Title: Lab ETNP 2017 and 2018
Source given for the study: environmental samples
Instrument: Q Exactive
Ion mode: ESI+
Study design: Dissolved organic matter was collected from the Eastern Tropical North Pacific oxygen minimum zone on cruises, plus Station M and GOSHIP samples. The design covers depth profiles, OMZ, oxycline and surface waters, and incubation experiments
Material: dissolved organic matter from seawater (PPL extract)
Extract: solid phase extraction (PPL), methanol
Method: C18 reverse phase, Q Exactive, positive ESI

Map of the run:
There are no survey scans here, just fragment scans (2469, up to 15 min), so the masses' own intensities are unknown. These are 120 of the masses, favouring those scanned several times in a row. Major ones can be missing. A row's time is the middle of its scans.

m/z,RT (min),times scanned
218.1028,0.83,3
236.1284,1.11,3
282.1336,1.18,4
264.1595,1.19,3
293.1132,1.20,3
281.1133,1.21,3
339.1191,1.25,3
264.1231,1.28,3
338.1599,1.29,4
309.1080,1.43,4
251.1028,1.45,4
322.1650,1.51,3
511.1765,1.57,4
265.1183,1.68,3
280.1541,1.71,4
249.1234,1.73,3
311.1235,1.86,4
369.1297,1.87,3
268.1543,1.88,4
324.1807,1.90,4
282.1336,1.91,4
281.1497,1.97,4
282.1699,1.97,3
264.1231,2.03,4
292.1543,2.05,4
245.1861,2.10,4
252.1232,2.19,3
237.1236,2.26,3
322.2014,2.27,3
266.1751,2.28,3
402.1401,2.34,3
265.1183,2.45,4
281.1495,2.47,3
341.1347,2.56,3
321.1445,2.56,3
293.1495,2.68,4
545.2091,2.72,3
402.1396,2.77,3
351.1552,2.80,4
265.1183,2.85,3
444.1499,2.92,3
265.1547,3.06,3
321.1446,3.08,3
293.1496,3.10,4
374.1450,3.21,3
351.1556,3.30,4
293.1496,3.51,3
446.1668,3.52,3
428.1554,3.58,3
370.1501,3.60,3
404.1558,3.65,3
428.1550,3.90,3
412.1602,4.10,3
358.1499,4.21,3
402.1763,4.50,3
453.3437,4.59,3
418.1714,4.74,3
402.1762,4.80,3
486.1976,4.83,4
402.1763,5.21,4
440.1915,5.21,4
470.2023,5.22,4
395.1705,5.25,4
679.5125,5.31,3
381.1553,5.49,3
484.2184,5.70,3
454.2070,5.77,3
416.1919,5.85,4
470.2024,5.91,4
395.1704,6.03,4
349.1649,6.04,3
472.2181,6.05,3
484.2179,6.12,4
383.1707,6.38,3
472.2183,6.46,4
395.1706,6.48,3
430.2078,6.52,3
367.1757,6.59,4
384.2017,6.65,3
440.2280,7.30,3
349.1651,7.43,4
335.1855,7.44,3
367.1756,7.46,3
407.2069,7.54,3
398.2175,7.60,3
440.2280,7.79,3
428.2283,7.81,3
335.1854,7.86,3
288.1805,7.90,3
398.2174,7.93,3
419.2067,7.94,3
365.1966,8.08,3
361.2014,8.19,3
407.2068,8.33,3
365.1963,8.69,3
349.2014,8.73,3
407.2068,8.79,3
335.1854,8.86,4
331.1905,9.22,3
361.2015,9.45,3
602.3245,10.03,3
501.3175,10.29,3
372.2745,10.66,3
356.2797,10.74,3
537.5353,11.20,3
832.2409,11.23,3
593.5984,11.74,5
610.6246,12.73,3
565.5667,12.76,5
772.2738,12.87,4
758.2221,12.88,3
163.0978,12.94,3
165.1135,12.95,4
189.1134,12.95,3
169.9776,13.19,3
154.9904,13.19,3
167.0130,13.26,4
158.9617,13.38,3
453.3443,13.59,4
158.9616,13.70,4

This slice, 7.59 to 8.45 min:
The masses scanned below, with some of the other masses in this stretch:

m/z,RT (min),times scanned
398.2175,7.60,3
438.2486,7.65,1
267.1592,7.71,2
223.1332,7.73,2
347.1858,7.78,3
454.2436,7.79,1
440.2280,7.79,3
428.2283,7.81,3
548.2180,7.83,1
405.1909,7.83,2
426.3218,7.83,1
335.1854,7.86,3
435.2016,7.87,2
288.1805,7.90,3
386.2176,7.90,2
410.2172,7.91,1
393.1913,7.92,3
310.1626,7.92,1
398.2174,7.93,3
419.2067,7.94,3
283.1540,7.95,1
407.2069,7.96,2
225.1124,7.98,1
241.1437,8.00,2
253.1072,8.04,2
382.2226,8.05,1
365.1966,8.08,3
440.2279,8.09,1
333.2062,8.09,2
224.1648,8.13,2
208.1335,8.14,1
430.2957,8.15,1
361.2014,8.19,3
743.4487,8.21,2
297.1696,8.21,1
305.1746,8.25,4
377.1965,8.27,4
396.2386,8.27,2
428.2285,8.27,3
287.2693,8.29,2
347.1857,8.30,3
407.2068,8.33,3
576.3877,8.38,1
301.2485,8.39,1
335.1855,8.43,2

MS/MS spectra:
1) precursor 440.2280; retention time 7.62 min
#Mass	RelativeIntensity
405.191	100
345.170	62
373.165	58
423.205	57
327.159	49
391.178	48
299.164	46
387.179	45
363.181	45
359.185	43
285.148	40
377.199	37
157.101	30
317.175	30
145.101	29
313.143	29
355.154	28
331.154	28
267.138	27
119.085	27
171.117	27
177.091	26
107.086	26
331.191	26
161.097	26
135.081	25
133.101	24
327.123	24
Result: C22H34NO8+; most likely C22H30O8 as [M+NH4]+. No structure assigned. Estimated probability 0.96.
Assigned peaks:
  107.086 C8H11+
  119.085 C9H11+
  133.101 C10H13+
  135.081 C9H11O+
  145.101 C11H13+
  157.101 C12H13+
  161.097 C11H13O+
  171.117 C13H15+
  177.091 C11H13O2+
  299.164 C19H23O3+
  313.143 C19H21O4+
  317.175 C19H25O4+
  327.123 C19H19O5+
  327.159 C20H23O4+
  331.154 C19H23O5+
  331.191 C20H27O4+
  345.170 C20H25O5+
  355.154 C21H23O5+
  359.185 C21H27O5+
  363.181 C20H27O6+ (loss of C2H7NO2)
  373.165 C21H25O6+
  387.179 C22H27O6+ (loss of 2 H2O + NH3)
  405.191 C22H29O7+ (loss of H2O + NH3)

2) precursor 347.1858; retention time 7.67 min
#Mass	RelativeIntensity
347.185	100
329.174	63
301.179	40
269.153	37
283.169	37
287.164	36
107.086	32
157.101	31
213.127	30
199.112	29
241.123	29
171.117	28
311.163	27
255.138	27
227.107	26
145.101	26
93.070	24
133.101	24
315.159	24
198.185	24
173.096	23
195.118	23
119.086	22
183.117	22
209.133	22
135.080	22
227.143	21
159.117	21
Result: The ion is C20H27O5+. Estimated probability 0.99.
Assigned peaks:
  93.070 C7H9+
  107.086 C8H11+
  119.086 C9H11+
  133.101 C10H13+
  135.080 C9H11O+
  145.101 C11H13+
  157.101 C12H13+
  159.117 C12H15+
  171.117 C13H15+
  173.096 C12H13O+
  183.117 C14H15+
  195.118 C15H15+
  199.112 C14H15O+
  209.133 C16H17+
  213.127 C15H17O+
  227.107 C15H15O2+
  227.143 C16H19O+
  241.123 C16H17O2+
  255.138 C17H19O2+ (loss of C3H8O3)
  269.153 C18H21O2+ (loss of C2H6O3)
  283.169 C19H23O2+ (loss of CH2O2 + H2O)
  287.164 C18H23O3+ (loss of C2H4O2)
  301.179 C19H25O3+ (loss of CH2O2)
  311.163 C20H23O3+ (loss of 2 H2O)
  315.159 C19H23O4+ (loss of CH4O)
  329.174 C20H25O4+ (loss of H2O)
  347.185 precursor

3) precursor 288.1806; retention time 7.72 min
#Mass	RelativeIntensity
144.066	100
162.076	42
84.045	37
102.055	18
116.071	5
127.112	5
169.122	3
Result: C14H26NO5+; most likely C14H25NO5 as [M+H]+. No structure assigned. Estimated probability 0.99. Class: Carboxylic acids and derivatives.
Possible structures for C14H25NO5 [M+H]+ (probability):
  CCCCCCCC(=O)NC(CCC(=O)O)C(=O)OC (in silico) 0.11
  aminoadipic-acid-C8:0, CCCCCCCC(=O)NC(CCCC(=O)O)C(=O)O (in silico) 0.04
  5-methoxy-2-(octanoylamino)-5-oxopentanoic acid, CCCCCCCC(=O)NC(CCC(=O)OC)C(=O)O 0.03
  not listed 0.82
Assigned peaks:
  84.045 C4H6NO+
  102.055 C4H8NO2+
  116.071 C5H10NO2+
  127.112 C8H15O+
  144.066 C6H10NO3+
  162.076 C6H12NO4+

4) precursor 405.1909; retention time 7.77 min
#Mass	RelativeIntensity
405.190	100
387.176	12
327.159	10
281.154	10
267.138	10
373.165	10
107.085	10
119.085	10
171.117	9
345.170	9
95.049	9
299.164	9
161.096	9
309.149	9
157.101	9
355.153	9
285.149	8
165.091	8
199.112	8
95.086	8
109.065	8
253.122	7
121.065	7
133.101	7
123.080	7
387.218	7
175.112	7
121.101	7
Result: Comes out with scan 1, and the two masses fit one molecule, C22H30O8, as [M+NH4]+ there and [M+H-H2O]+ here. So this ion is probably C22H29O7+.
Assigned peaks:
  95.049 C6H7O+
  95.086 C7H11+
  107.085 C8H11+
  109.065 C7H9O+
  119.085 C9H11+
  121.065 C8H9O+
  121.101 C9H13+
  123.080 C8H11O+
  133.101 C10H13+
  157.101 C12H13+
  161.096 C11H13O+
  165.091 C10H13O2+
  171.117 C13H15+
  175.112 C12H15O+
  199.112 C14H15O+
  253.122 C17H17O2+
  267.138 C18H19O2+
  281.154 C19H21O2+
  285.149 C18H21O3+
  299.164 C19H23O3+
  309.149 C20H21O3+
  327.159 C20H23O4+ (loss of C2H6O3)
  345.170 C20H25O5+ (loss of C2H4O2)
  355.153 C21H23O5+
  373.165 C21H25O6+ (loss of CH4O)
  405.190 precursor

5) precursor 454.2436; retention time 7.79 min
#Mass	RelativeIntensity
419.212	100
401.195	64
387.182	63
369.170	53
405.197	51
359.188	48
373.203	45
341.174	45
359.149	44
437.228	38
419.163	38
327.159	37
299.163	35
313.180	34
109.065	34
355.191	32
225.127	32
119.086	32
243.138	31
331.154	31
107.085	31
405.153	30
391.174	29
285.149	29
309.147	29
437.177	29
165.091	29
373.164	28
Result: C23H36NO8+; most likely C23H32O8 as [M+NH4]+. No structure assigned. Estimated probability 0.94.
Assigned peaks:
  107.085 C8H11+
  109.065 C7H9O+
  119.086 C9H11+
  165.091 C10H13O2+
  225.127 C16H17O+
  243.138 C16H19O2+
  309.147 C20H21O3+
  313.180 C20H25O3+
  327.159 C20H23O4+
  341.174 C21H25O4+
  355.191 C22H27O4+
  359.149 C20H23O6+
  369.170 C22H25O5+
  373.164 C21H25O6+
  391.174 C21H27O7+
  401.195 C23H29O6+ (loss of 2 H2O + NH3)

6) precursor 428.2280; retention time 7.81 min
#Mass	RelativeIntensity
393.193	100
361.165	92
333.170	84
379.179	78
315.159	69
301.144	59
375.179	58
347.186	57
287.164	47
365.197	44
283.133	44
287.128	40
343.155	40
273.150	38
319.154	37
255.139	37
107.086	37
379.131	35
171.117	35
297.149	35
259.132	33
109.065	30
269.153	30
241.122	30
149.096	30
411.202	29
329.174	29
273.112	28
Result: C21H34NO8+; most likely C21H30O8 as [M+NH4]+. No structure assigned. Estimated probability 0.95.
Assigned peaks:
  107.086 C8H11+
  109.065 C7H9O+
  149.096 C10H13O+
  171.117 C13H15+
  269.153 C18H21O2+
  283.133 C18H19O3+
  287.164 C18H23O3+
  297.149 C19H21O3+
  301.144 C18H21O4+
  315.159 C19H23O4+
  319.154 C18H23O5+
  329.174 C20H25O4+
  333.170 C19H25O5+
  343.155 C20H23O5+
  347.186 C20H27O5+
  361.165 C20H25O6+
  365.197 C20H29O6+ (loss of CH5NO2)
  375.179 C21H27O6+ (loss of 2 H2O + NH3)
  411.202 C21H31O8+ (loss of NH3)

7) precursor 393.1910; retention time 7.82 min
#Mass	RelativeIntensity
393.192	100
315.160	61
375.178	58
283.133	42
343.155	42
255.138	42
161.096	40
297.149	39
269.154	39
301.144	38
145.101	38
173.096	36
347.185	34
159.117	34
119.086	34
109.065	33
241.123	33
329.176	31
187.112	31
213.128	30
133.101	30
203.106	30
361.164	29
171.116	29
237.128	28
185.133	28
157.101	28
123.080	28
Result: C21H29O7+; most likely C21H28O7 as [M+H]+. No structure assigned. Estimated probability 0.85.
Assigned peaks:
  109.065 C7H9O+
  119.086 C9H11+
  123.080 C8H11O+
  133.101 C10H13+
  145.101 C11H13+
  157.101 C12H13+
  159.117 C12H15+
  161.096 C11H13O+
  171.116 C13H15+
  173.096 C12H13O+
  185.133 C14H17+
  187.112 C13H15O+
  203.106 C13H15O2+
  213.128 C15H17O+
  241.123 C16H17O2+
  255.138 C17H19O2+
  269.154 C18H21O2+
  283.133 C18H19O3+
  297.149 C19H21O3+
  301.144 C18H21O4+ (loss of C3H8O3)
  315.160 C19H23O4+ (loss of C2H6O3)
  329.176 C20H25O4+ (loss of CH2O2 + H2O)
  343.155 C20H23O5+
  347.185 C20H27O5+ (loss of CH2O2)
  361.164 C20H25O6+ (loss of CH4O)
  393.192 precursor

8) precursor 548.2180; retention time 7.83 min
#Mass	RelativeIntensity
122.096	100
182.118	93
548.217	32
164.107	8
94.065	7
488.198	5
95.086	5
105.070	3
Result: Ranked ion formulas (unconfirmed): C20H38NO16+ 0.62; C24H40NO9P2+ 0.26; C33H30N3O5+ 0.08. If C20H38NO16+: peaks explained: 488.198 C18H34NO14+, 182.118 C10H16NO2+, 164.107 C10H14NO+, 122.096 C8H12N+, 95.086 C7H11+, 94.065 C6H8N+.

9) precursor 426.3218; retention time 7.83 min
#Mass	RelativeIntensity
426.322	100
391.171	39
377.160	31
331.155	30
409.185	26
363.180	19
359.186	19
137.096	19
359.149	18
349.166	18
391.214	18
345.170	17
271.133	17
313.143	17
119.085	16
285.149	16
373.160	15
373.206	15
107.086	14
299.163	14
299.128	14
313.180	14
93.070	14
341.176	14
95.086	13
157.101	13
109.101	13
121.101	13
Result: The ion is C24H44NO5+. This scan alone may not settle the call. Much of the strong signal is not assigned to this ion.

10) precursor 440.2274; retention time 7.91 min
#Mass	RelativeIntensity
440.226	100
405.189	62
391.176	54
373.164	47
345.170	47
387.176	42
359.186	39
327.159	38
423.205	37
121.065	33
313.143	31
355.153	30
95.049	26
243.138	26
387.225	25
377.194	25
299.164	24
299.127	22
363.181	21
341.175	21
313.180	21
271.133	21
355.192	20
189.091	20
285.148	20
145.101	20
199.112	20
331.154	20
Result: The ion is C22H34NO8+. Estimated probability 1.00.
Assigned peaks:
  95.049 C6H7O+
  121.065 C8H9O+
  145.101 C11H13+
  189.091 C12H13O2+
  199.112 C14H15O+
  243.138 C16H19O2+
  299.164 C19H23O3+
  313.143 C19H21O4+
  313.180 C20H25O3+
  327.159 C20H23O4+
  331.154 C19H23O5+
  341.175 C21H25O4+
  345.170 C20H25O5+
  355.153 C21H23O5+
  359.186 C21H27O5+
  363.181 C20H27O6+ (loss of C2H7NO2)
  373.164 C21H25O6+
  387.225 C19H33NO7+•
  391.176 C21H27O7+
  440.226 precursor

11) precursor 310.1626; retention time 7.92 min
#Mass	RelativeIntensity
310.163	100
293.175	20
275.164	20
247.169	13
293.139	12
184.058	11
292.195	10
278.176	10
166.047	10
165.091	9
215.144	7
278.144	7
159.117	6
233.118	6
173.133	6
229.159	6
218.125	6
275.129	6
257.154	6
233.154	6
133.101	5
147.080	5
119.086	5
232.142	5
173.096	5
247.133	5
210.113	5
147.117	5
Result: The ion is C14H25NNaO5+. This ion alone may not settle the call.

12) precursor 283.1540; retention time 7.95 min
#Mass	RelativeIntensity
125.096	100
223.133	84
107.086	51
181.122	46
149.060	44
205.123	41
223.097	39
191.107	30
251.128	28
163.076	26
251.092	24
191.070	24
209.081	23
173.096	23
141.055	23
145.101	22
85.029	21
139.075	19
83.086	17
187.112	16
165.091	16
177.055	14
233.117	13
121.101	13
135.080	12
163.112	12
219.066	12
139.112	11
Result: C15H23O5+; most likely C15H22O5 as [M+H]+. No structure assigned. Estimated probability 0.84.
Assigned peaks:
  83.086 C6H11+
  85.029 C4H5O2+
  107.086 C8H11+
  121.101 C9H13+
  125.096 C8H13O+
  135.080 C9H11O+
  139.075 C8H11O2+
  139.112 C9H15O+
  141.055 C7H9O3+
  145.101 C11H13+
  149.060 C9H9O2+
  163.076 C10H11O2+
  163.112 C11H15O+
  165.091 C10H13O2+
  173.096 C12H13O+
  181.122 C11H17O2+
  187.112 C13H15O+
  191.107 C12H15O2+ (loss of C3H8O3)
  205.123 C13H17O2+ (loss of C2H6O3)
  209.081 C11H13O4+ (loss of C4H10O)
  223.097 C12H15O4+ (loss of C3H8O)
  223.133 C13H19O3+ (loss of C2H4O2)
  233.117 C14H17O3+
  251.128 C14H19O4+ (loss of CH4O)

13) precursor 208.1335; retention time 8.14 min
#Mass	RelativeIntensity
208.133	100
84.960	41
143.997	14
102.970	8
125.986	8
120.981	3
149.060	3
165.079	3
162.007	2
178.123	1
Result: Best ion formula, uncertain: C12H18NO2+.

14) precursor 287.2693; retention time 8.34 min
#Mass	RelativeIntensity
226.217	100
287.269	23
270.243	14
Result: C16H35N2O2+; most likely C16H34N2O2 as [M+H]+. No structure assigned. Estimated probability 0.99.
Possible structures for C16H34N2O2 [M+H]+ (probability):
  N-[2-(2-hydroxyethylamino)ethyl]dodecanamide, CCCCCCCCCCCC(=O)NCCNCCO 0.23
  not listed 0.77
Assigned peaks:
  226.217 C14H28NO+ (loss of C2H7NO)
  270.243 C16H32NO2+ (loss of NH3)
  287.269 precursor

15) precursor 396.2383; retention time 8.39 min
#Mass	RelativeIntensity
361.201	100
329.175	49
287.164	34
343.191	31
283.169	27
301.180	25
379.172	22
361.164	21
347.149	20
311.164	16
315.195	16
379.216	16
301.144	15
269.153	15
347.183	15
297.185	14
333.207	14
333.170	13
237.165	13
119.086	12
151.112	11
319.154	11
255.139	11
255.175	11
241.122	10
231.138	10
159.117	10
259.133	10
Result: C21H34NO6+; most likely C21H30O6 as [M+NH4]+. No structure assigned. Estimated probability 0.97.
Assigned peaks:
  119.086 C9H11+
  151.112 C10H15O+
  159.117 C12H15+
  231.138 C15H19O2+
  237.165 C18H21+
  255.175 C18H23O+
  269.153 C18H21O2+
  283.169 C19H23O2+
  287.164 C18H23O3+
  297.185 C20H25O2+
  301.144 C18H21O4+
  301.180 C19H25O3+
  311.164 C20H23O3+
  315.195 C20H27O3+
  319.154 C18H23O5+
  329.175 C20H25O4+
  333.170 C19H25O5+
  333.207 C20H29O4+ (loss of CH5NO2)
  343.191 C21H27O4+ (loss of 2 H2O + NH3)
  361.201 C21H29O5+ (loss of H2O + NH3)

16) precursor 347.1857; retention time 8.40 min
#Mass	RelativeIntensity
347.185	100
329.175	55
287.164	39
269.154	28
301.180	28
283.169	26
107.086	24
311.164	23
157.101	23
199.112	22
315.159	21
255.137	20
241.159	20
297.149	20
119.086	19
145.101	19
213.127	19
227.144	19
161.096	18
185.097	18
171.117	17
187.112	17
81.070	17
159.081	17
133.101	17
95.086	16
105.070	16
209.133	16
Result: The ion is C20H27O5+. Estimated probability 1.00.
Assigned peaks:
  81.070 C6H9+
  95.086 C7H11+
  105.070 C8H9+
  107.086 C8H11+
  119.086 C9H11+
  133.101 C10H13+
  145.101 C11H13+
  157.101 C12H13+
  159.081 C11H11O+
  161.096 C11H13O+
  171.117 C13H15+
  185.097 C13H13O+
  187.112 C13H15O+
  199.112 C14H15O+
  209.133 C16H17+
  213.127 C15H17O+
  227.144 C16H19O+
  241.159 C17H21O+
  255.137 C17H19O2+ (loss of C3H8O3)
  269.154 C18H21O2+ (loss of C2H6O3)
  283.169 C19H23O2+ (loss of CH2O2 + H2O)
  287.164 C18H23O3+ (loss of C2H4O2)
  297.149 C19H21O3+
  301.180 C19H25O3+ (loss of CH2O2)
  311.164 C20H23O3+ (loss of 2 H2O)
  315.159 C19H23O4+ (loss of CH4O)
  329.175 C20H25O4+ (loss of H2O)
  347.185 precursor

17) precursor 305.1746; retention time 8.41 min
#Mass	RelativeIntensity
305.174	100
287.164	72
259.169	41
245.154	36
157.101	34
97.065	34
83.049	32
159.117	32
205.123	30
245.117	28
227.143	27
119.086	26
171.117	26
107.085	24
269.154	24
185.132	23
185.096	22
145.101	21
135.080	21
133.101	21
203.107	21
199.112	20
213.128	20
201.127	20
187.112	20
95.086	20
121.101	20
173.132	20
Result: The ion is C18H25O4+. Estimated probability 1.00.
Assigned peaks:
  83.049 C5H7O+
  95.086 C7H11+
  97.065 C6H9O+
  107.085 C8H11+
  119.086 C9H11+
  121.101 C9H13+
  133.101 C10H13+
  135.080 C9H11O+
  145.101 C11H13+
  157.101 C12H13+
  159.117 C12H15+
  171.117 C13H15+
  173.132 C13H17+
  185.096 C13H13O+
  185.132 C14H17+
  187.112 C13H15O+
  199.112 C14H15O+
  201.127 C14H17O+
  203.107 C13H15O2+
  205.123 C13H17O2+
  213.128 C15H17O+ (loss of C3H8O3)
  227.143 C16H19O+ (loss of C2H6O3)
  245.117 C15H17O3+ (loss of C3H8O)
  245.154 C16H21O2+ (loss of C2H4O2)
  259.169 C17H23O2+ (loss of CH2O2)
  269.154 C18H21O2+ (loss of 2 H2O)
  287.164 C18H23O3+ (loss of H2O)
  305.174 precursor

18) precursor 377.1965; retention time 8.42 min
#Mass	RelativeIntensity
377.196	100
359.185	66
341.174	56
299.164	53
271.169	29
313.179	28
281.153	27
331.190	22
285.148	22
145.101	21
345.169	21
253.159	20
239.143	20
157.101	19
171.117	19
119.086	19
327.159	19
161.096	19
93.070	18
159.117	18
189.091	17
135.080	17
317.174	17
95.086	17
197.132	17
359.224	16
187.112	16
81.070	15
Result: The ion is C21H29O6+. Estimated probability 1.00. Class: Prenol lipids.
Assigned peaks:
  81.070 C6H9+
  93.070 C7H9+
  95.086 C7H11+
  119.086 C9H11+
  135.080 C9H11O+
  145.101 C11H13+
  157.101 C12H13+
  159.117 C12H15+
  161.096 C11H13O+
  171.117 C13H15+
  187.112 C13H15O+
  189.091 C12H13O2+
  197.132 C15H17+
  239.143 C17H19O+
  253.159 C18H21O+
  271.169 C18H23O2+
  281.153 C19H21O2+
  285.148 C18H21O3+ (loss of C3H8O3)
  299.164 C19H23O3+ (loss of C2H6O3)
  313.179 C20H25O3+ (loss of CH2O2 + H2O)
  317.174 C19H25O4+ (loss of C2H4O2)
  327.159 C20H23O4+
  331.190 C20H27O4+ (loss of CH2O2)
  341.174 C21H25O4+ (loss of 2 H2O)
  345.169 C20H25O5+ (loss of CH4O)
  359.185 C21H27O5+ (loss of H2O)
  377.196 precursor

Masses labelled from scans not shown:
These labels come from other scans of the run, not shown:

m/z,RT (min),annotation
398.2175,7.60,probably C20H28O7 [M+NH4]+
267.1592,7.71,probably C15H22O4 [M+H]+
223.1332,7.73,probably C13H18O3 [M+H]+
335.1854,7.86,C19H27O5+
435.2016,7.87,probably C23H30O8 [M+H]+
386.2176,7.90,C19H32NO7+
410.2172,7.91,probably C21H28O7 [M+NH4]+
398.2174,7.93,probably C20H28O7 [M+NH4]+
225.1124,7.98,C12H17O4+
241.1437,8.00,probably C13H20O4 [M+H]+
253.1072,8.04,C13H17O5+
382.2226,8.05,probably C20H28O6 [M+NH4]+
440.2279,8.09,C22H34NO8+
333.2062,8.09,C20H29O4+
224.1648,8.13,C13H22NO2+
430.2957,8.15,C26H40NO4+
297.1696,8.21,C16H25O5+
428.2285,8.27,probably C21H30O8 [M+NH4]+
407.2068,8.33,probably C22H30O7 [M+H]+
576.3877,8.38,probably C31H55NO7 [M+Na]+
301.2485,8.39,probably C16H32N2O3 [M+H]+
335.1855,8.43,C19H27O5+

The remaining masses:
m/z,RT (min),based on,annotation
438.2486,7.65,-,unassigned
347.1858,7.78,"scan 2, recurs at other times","C20H27O5+ (perhaps background, or a peak's tail)"
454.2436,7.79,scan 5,probably C23H32O8 [M+NH4]+
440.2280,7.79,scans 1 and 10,probably C22H30O8 [M+NH4]+
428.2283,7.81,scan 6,probably C21H30O8 [M+NH4]+
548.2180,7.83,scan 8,unassigned
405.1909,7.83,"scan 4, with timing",probably [M+H-H2O]+ of the molecule that gives 440.2280 (C22H30O8)
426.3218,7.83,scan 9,probably C24H44NO5+ (the spectrum may be mixed)
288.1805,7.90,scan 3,probably C14H25NO5 [M+H]+
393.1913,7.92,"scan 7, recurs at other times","probably C21H28O7 [M+H]+ (perhaps background, or a peak's tail)"
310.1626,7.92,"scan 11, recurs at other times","probably C14H25NNaO5+ (perhaps background, or a peak's tail)"
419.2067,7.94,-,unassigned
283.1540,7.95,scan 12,probably C15H22O5 [M+H]+
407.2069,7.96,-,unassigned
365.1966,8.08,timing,probably [M+H]+ of the molecule that gives 382.2226 (C20H28O6)
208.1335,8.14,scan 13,tentatively C12H18NO2+
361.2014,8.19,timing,probably [M+H-H2O]+ of the molecule that gives 396.2386 (C21H30O6)
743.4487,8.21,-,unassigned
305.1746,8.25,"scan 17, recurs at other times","C18H25O4+ (perhaps background, or a peak's tail)"
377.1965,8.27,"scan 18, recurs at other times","C21H29O6+ (perhaps background, or a peak's tail)"
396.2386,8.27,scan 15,probably C21H30O6 [M+NH4]+
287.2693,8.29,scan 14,probably C16H34N2O2 [M+H]+
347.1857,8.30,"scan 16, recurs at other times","C20H27O5+ (perhaps background, or a peak's tail)"

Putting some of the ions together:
- At 7.79 min, 2 masses probably come from one molecule, C22H30O8: 440.2280 [M+NH4]+ and 405.1909 [M+H-H2O]+.
- At 8.05 min, 2 masses probably come from one molecule, C20H28O6: 382.2226 [M+NH4]+ and 365.1966 [M+H]+.
- At 8.27 min, 2 masses probably come from one molecule, C21H30O6: 396.2386 [M+NH4]+ and 361.2014 [M+H-H2O]+.